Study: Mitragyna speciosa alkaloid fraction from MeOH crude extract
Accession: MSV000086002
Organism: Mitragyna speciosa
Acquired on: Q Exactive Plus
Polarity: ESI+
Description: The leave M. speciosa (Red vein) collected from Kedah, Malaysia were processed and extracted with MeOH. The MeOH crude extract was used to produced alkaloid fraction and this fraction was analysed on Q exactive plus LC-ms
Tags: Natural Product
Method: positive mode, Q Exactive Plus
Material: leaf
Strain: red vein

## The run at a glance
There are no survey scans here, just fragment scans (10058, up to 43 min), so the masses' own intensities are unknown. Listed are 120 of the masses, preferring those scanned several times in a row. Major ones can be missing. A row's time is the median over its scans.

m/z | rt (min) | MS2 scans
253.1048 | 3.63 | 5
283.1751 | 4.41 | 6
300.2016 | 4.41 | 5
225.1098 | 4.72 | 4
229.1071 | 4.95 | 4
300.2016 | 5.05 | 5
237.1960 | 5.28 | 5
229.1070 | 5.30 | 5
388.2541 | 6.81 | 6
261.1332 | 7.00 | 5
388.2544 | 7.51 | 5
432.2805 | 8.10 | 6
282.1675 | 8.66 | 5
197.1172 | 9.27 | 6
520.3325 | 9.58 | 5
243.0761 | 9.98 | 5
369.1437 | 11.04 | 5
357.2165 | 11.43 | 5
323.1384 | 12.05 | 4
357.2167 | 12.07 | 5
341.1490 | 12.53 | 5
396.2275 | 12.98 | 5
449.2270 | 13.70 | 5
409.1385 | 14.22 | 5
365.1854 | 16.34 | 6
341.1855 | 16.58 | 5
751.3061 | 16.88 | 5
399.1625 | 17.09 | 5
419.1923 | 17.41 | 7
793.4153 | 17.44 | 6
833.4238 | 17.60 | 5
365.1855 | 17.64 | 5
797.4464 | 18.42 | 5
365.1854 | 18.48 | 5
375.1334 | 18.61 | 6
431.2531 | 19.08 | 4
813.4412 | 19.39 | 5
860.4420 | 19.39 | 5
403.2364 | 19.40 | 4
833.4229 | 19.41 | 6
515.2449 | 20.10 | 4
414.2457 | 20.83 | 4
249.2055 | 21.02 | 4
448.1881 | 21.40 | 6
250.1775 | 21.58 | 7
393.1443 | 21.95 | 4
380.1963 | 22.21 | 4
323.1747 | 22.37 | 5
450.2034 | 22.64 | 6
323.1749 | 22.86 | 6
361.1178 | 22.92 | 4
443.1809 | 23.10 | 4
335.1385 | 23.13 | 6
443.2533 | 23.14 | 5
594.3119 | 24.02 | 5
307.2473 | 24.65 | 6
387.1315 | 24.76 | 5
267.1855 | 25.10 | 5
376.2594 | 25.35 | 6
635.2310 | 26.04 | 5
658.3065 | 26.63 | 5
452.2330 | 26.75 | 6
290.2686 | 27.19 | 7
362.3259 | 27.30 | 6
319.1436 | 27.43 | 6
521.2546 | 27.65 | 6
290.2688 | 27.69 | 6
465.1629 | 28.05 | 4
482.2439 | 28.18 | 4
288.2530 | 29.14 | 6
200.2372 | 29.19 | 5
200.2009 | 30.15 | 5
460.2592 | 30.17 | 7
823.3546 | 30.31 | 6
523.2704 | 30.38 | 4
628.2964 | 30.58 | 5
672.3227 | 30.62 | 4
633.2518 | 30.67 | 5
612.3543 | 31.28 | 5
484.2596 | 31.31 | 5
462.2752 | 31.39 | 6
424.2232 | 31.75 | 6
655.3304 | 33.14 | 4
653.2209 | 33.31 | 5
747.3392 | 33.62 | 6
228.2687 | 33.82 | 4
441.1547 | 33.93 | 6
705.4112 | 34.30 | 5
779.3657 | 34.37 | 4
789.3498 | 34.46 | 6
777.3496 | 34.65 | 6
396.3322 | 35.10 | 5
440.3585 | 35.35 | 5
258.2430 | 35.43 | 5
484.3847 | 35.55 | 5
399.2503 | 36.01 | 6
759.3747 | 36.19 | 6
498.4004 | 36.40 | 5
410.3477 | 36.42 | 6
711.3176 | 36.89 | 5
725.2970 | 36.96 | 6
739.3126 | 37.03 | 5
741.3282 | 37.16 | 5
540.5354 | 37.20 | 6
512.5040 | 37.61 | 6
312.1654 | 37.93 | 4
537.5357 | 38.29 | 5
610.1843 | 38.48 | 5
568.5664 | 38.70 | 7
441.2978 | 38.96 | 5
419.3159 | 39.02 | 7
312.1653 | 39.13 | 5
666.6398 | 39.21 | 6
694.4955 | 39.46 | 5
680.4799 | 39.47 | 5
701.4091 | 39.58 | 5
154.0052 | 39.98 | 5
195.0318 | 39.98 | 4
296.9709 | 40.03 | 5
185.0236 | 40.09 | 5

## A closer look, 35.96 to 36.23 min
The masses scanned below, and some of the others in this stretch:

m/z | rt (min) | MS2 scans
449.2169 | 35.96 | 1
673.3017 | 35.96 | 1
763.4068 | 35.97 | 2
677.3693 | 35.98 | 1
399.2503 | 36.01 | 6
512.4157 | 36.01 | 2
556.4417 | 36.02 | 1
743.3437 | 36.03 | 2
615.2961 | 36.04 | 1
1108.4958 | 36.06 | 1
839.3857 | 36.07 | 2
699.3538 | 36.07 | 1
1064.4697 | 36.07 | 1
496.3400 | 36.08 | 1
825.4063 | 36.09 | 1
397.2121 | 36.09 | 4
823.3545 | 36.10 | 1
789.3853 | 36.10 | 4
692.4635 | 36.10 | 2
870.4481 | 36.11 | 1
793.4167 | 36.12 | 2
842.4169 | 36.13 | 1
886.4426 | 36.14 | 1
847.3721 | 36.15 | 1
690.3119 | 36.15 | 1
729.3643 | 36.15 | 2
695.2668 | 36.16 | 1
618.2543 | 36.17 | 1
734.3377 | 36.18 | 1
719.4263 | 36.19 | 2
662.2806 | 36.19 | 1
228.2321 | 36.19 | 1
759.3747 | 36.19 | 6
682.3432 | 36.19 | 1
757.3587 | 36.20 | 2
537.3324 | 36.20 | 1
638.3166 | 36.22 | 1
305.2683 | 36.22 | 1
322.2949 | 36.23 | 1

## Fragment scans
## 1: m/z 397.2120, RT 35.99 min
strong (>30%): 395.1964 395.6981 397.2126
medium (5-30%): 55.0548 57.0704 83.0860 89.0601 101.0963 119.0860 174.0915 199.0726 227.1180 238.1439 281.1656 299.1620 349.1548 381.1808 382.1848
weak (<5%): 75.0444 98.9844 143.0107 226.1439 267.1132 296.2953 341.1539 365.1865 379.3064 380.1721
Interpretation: Ion formula probably C23H29N2O4+.
Peak formulas, by exact mass: 55.0548 C4H7+ | 57.0704 C4H9+ | 75.0444 C3H7O2+ | 83.0860 C6H11+ | 101.0963 C6H13O+ | 119.0860 C9H11+ | 174.0915 C11H12NO+ | 199.0726 C8H11N2O4+ | 226.1439 C12H20NO3+ | 227.1180 C14H15N2O+ | 238.1439 C13H20NO3+ | 267.1132 C16H15N2O2+ | 281.1656 C18H21N2O+ | 349.1548 C21H21N2O3+ | 365.1865 C22H25N2O3+ (loss of CH4O) | 381.1808 C22H25N2O4+ (loss of CH4) | 397.2126 C23H29N2O4+ precursor
Candidates, with the chance of each: 7-Hydroxymitragynine, CCC1CN2CCC3(O)C(=Nc4cccc(OC)c43)C2CC1C(=COC)C(=O)OC as [M+H-H2O]+ 0.09 | Paynantheine, C=CC1CN2CCc3c([nH]c4cccc(OC)c34)C2CC1C(=COC)C(=O)OC as [M+H]+ 0.06 | CCC1CN2CCC3=c4c(OC)cccc4=NC3=C2CC1C(=COC)C(=O)OC as [M+H]+ 0.04 | other 0.81

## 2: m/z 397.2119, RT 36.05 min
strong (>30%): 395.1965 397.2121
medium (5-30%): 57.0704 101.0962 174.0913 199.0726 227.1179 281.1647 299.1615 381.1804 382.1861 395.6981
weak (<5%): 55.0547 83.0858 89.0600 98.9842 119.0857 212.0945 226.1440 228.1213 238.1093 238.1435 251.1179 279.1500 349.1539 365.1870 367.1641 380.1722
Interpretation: C23H29N2O4+; most likely C23H28N2O4 as [M+H]+. No structure assigned.

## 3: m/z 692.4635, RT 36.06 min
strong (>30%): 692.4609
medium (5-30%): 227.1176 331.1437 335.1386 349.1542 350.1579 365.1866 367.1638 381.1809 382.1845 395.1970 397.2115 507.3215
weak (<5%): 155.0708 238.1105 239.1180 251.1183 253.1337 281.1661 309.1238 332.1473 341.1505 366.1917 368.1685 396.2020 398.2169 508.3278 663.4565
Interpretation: By mass alone: 155.0708 C8H11O3+.

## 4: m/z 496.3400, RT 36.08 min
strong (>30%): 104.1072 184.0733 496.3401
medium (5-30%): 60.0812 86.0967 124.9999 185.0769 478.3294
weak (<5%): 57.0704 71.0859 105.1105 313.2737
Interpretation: Fragments are those of a lysophosphatidylcholine. Mass fits LPC 16:0, C24H50NO7P, as [M+H]+.
Peak formulas, by exact mass: 60.0812 C3H10N+ | 86.0967 C5H12N+ | 104.1072 C5H14NO+ | 124.9999 C2H6O4P+ | 184.0733 C5H15NO4P+ | 478.3294 C24H49NO6P+ (loss of H2O) | 496.3401 C24H51NO7P+ precursor

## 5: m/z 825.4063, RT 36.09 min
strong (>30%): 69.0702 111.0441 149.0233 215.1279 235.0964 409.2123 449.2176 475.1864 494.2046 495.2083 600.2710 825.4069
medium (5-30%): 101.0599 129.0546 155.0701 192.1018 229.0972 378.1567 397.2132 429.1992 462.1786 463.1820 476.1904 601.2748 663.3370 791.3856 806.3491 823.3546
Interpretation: By mass alone: 101.0599 C5H9O2+, 69.0702 C5H9+.

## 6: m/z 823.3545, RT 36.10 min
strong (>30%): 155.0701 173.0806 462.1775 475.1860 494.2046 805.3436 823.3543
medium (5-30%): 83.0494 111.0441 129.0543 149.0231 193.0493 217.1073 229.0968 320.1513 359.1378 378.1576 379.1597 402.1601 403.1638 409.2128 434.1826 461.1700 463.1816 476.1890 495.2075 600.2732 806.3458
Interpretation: Neutral losses: H2O to 805.3436. By mass alone: 83.0494 C5H7O+.

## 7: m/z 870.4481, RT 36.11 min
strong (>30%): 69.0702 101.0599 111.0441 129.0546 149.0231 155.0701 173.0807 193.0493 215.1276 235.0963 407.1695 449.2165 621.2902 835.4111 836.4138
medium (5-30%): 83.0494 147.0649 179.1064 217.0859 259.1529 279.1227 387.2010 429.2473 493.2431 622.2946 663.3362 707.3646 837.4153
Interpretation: Ion formula probably C43H68NO17+.
Peak formulas, by exact mass: 69.0702 C5H9+ | 83.0494 C5H7O+ | 101.0599 C5H9O2+ | 111.0441 C6H7O2+ | 129.0546 C6H9O3+ | 147.0649 C6H11O4+ | 149.0231 C8H5O3+ | 155.0701 C8H11O3+ | 173.0807 C8H13O4+ | 179.1064 C11H15O2+ | 193.0493 C10H9O4+ | 215.1276 C11H19O4+ | 217.0859 C13H13O3+ | 235.0963 C13H15O4+ | 259.1529 C13H23O5+ | 279.1227 C15H19O5+ | 387.2010 C19H31O8+ | 407.1695 C21H27O8+ | 429.2473 C22H37O8+ | 449.2165 C24H33O8+ | 493.2431 C26H37O9+ | 621.2902 C32H45O12+ | 663.3362 C35H51O12+ | 707.3646 C37H55O13+ | 835.4111 C43H63O16+ (loss of H2O + NH3)
Candidates for C43H64O17 [M+NH4]+, with the chance of each: Bryostatin 6, CCCC(=O)OC1CC2CC(O)CC(=O)OC(C(C)O)CC3CC(=CC(=O)OC)C(OC(C)=O)C(O)(O3)C(C)(C)C=CC3CC(=CC(=O)OC)CC(CC(O)(O2)C1(C)C)O3 0.09 | COC(=O)C=C1CC2C=CC(C)(C)C3(O)OC(CC(=CC(=O)OC)C3OC=O)CC(C(C)O)OC(=O)CC(O)CC3CC(OC(=O)C(C)(C)C)C(C)(C)C(O)(CC(C1)O2)O3 0.08 | bryostatin 9, CCCC(=O)OC1C(=CC(=O)OC)CC2CC(C(C)O)OC(=O)CC(O)CC3CC(OC(C)=O)C(C)(C)C(O)(CC4CC(=CC(=O)OC)CC(C=CC(C)(C)C1(O)O2)O4)O3 0.05 | other 0.78

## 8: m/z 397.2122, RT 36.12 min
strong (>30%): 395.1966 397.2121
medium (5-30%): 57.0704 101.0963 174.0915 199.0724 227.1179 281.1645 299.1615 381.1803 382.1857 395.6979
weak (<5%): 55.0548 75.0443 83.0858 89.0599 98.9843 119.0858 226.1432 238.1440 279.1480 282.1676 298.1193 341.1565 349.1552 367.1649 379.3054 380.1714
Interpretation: C23H29N2O4+; most likely C23H28N2O4 as [M+H]+. No structure assigned.
Peak formulas, by exact mass: 55.0548 C4H7+ | 57.0704 C4H9+ | 75.0443 C3H7O2+ | 83.0858 C6H11+ | 101.0963 C6H13O+ | 119.0858 C9H11+ | 174.0915 C11H12NO+ | 199.0724 C8H11N2O4+ | 226.1432 C12H20NO3+ | 227.1179 C14H15N2O+ | 238.1440 C13H20NO3+ | 279.1480 C18H19N2O+ | 281.1645 C18H21N2O+ | 349.1552 C21H21N2O3+ | 367.1649 C21H23N2O4+ (loss of C2H6) | 381.1803 C22H25N2O4+ (loss of CH4) | 397.2121 C23H29N2O4+ precursor

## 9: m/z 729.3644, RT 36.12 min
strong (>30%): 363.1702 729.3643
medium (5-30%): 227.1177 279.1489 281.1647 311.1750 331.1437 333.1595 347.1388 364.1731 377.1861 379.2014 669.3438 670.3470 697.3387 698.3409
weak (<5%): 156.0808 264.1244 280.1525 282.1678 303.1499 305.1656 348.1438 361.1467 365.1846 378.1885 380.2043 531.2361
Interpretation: Neutral losses: CH4O to 697.3387, C2H4O2 to 669.3438. By mass alone: 156.0808 C11H10N+.

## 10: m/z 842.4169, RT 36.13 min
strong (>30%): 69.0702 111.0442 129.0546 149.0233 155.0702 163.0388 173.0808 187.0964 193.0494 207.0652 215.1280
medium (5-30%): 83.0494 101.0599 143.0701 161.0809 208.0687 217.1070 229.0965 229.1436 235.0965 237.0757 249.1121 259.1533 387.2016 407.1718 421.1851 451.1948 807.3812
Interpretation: Ion formula probably C41H64NO17+.
Peak formulas, by exact mass: 69.0702 C5H9+ | 83.0494 C5H7O+ | 101.0599 C5H9O2+ | 111.0442 C6H7O2+ | 129.0546 C6H9O3+ | 143.0701 C7H11O3+ | 149.0233 C8H5O3+ | 155.0702 C8H11O3+ | 161.0809 C7H13O4+ | 163.0388 C9H7O3+ | 173.0808 C8H13O4+ | 187.0964 C9H15O4+ | 193.0494 C10H9O4+ | 207.0652 C11H11O4+ | 215.1280 C11H19O4+ | 217.1070 C10H17O5+ | 229.1436 C12H21O4+ | 235.0965 C13H15O4+ | 237.0757 C12H13O5+ | 249.1121 C14H17O4+ | 259.1533 C13H23O5+ | 387.2016 C19H31O8+ | 407.1718 C21H27O8+ | 421.1851 C22H29O8+ | 451.1948 C23H31O9+ | 807.3812 C41H59O16+ (loss of H2O + NH3)

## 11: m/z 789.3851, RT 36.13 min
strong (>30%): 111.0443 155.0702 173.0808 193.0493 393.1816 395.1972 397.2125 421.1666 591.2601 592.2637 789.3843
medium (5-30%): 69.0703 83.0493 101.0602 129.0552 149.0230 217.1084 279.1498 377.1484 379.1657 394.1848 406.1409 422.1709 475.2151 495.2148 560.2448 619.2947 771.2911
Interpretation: Possibly a dimer of the ion at 395.1972. By mass alone: 129.0552 C6H9O3+, 111.0443 C6H7O2+, 101.0602 C5H9O2+, 69.0703 C5H9+.

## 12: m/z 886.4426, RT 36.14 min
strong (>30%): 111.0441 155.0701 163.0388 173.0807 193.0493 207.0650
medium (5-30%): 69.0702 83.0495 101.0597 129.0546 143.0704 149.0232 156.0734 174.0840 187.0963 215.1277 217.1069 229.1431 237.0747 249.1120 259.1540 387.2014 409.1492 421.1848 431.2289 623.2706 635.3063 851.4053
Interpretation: Ion formula probably C43H68NO18+.
Peak formulas, by exact mass: 69.0702 C5H9+ | 83.0495 C5H7O+ | 101.0597 C5H9O2+ | 111.0441 C6H7O2+ | 129.0546 C6H9O3+ | 143.0704 C7H11O3+ | 149.0232 C8H5O3+ | 155.0701 C8H11O3+ | 163.0388 C9H7O3+ | 173.0807 C8H13O4+ | 187.0963 C9H15O4+ | 193.0493 C10H9O4+ | 207.0650 C11H11O4+ | 215.1277 C11H19O4+ | 217.1069 C10H17O5+ | 229.1431 C12H21O4+ | 237.0747 C12H13O5+ | 249.1120 C14H17O4+ | 259.1540 C13H23O5+ | 387.2014 C19H31O8+ | 409.1492 C20H25O9+ | 421.1848 C22H29O8+ | 431.2289 C21H35O9+ | 623.2706 C31H43O13+ | 635.3063 C33H47O12+ | 851.4053 C43H63O17+ (loss of H2O + NH3)
Candidates for C43H64O18 [M+NH4]+, with the chance of each: COC(=O)C=C1CC2C=CC(C)(C)C3(O)OC(CC(=CC(=O)OC)C3OC(=O)O)CC(C(C)O)OC(=O)CC(O)CC3CC(OC(=O)C(C)(C)C)C(C)(C)C(O)(CC(C1)O2)O3 0.29 | CCCC(=O)OC1CC2CC(O)CC(=O)OC(C(C)O)CC3CC(=CC(=O)OC)C(OC(=O)CO)C(O)(O3)C(C)(C)C=CC3CC(=CC(=O)OC)CC(CC(O)(O2)C1(C)C)O3 (in silico) 0.03 | other 0.68

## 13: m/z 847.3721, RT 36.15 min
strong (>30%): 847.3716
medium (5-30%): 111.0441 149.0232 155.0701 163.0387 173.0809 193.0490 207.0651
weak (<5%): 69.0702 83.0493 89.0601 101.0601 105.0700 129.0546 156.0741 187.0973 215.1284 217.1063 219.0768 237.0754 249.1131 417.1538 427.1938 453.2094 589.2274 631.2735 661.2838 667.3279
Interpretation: By mass alone: 105.0700 C8H9+, 101.0601 C5H9O2+, 89.0601 C4H9O2+, 83.0493 C5H7O+, 69.0702 C5H9+.

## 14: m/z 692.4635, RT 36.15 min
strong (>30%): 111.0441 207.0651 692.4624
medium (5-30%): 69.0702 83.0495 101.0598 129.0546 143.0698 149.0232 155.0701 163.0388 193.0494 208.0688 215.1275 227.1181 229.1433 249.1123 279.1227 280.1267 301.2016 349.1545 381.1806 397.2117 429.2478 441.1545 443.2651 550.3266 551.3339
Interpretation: By mass alone: 83.0495 C5H7O+, 69.0702 C5H9+.

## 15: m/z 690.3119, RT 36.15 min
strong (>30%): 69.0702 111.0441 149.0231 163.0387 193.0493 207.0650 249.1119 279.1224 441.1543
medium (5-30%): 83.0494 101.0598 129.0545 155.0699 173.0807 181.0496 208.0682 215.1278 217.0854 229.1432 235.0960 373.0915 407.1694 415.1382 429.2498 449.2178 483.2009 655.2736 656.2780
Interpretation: Neutral losses: H2O + NH3 to 655.2736. By mass alone: 83.0494 C5H7O+, 69.0702 C5H9+. Tentative formulas, best first: C35H48NO13+, score 0.37.

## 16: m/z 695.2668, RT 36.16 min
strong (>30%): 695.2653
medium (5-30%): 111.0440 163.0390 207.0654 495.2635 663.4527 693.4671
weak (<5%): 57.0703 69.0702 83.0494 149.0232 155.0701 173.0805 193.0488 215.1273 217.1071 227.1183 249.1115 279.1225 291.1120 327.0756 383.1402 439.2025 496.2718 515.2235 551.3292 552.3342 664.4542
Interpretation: By mass alone: 83.0494 C5H7O+, 69.0702 C5H9+, 57.0703 C4H9+.

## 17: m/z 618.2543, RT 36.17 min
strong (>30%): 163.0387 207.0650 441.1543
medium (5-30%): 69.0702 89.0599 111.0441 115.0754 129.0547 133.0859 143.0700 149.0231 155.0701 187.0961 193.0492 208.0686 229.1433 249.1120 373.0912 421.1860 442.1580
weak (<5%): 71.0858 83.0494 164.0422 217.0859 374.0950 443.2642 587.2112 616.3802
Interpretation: By mass alone: 89.0599 C4H9O2+, 69.0702 C5H9+.

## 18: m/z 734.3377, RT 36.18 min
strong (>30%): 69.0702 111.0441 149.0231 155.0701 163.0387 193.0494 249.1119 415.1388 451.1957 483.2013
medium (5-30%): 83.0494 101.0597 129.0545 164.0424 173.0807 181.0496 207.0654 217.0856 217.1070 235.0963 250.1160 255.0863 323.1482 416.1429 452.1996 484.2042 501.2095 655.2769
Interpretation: By mass alone: 83.0494 C5H7O+, 69.0702 C5H9+. Tentative formulas, best first: C37H52NO14+, score 0.31.

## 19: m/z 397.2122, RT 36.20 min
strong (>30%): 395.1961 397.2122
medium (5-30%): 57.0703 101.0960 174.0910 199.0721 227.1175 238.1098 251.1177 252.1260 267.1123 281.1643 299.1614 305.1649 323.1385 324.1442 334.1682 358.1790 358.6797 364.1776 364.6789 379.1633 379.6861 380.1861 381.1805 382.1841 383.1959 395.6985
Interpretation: Ion formula probably C23H29N2O4+.
Peak formulas, by exact mass: 57.0703 C4H9+ | 101.0960 C6H13O+ | 174.0910 C11H12NO+ | 199.0721 C8H11N2O4+ | 227.1175 C14H15N2O+ | 238.1098 C15H14N2O+• | 251.1177 C16H15N2O+ | 252.1260 C16H16N2O+• | 267.1123 C16H15N2O2+ | 281.1643 C18H21N2O+ | 305.1649 C20H21N2O+ (loss of C3H8O3) | 323.1385 C19H19N2O3+ (loss of C4H10O) | 334.1682 C21H22N2O2+• | 364.1776 C22H24N2O3+• | 380.1861 C23H26NO4+ (loss of NH3) | 381.1805 C22H25N2O4+ (loss of CH4) | 383.1959 C22H27N2O4+ (loss of CH2) | 397.2122 C23H29N2O4+ precursor
Candidates for C23H28N2O4 [M+H]+, with the chance of each: CCC1CN2CCC3=c4c(OC)cccc4=NC3=C2CC1C(=COC)C(=O)OC 0.10 | Paynantheine, C=CC1CN2CCc3c([nH]c4cccc(OC)c34)C2CC1C(=COC)C(=O)OC 0.03 | other 0.87

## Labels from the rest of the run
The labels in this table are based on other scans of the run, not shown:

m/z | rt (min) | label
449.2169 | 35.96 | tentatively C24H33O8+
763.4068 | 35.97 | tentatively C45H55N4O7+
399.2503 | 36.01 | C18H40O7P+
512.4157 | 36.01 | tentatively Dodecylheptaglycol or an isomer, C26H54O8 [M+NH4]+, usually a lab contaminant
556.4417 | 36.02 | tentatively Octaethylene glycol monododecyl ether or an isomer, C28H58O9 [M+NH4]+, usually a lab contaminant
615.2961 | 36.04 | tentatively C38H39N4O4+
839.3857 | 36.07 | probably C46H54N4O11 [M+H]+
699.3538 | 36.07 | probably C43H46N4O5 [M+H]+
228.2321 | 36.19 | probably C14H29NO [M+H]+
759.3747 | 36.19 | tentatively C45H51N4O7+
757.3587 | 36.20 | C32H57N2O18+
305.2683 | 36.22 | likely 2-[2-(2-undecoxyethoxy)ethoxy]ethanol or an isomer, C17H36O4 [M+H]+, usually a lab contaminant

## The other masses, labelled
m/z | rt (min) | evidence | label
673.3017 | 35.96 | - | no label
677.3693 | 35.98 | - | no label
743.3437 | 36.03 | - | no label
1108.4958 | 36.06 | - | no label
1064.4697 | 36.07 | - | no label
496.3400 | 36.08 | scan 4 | LPC 16:0, C24H50NO7P [M+H]+
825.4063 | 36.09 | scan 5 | no label
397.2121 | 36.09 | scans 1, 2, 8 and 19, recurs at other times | probably C23H28N2O4 [M+H]+ (perhaps background, or a peak's tail)
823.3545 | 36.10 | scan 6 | no label
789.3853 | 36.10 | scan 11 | no label
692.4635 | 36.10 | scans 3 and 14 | no label
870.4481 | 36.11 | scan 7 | tentatively C43H68NO17+
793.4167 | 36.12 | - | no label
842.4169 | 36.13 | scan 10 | tentatively C41H64NO17+
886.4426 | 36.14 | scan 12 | tentatively C43H68NO18+
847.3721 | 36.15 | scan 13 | no label
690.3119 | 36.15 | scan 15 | no label
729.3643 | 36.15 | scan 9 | no label
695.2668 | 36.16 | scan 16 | no label
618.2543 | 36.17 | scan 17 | no label
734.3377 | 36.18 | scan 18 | no label
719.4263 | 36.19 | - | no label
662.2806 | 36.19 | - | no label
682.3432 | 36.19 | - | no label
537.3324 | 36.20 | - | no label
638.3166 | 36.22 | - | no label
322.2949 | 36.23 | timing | probably [M+NH4]+ of the molecule that gives 305.2683 (likely 2-[2-(2-undecoxyethoxy)ethoxy]ethanol or an isomer), usually a lab contaminant

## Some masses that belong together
- At 36.22 min, 2 masses probably come from one molecule, likely 2-[2-(2-undecoxyethoxy)ethoxy]ethanol or an isomer (C17H36O4), usually a lab contaminant: 305.2683 [M+H]+ and 322.2949 [M+NH4]+.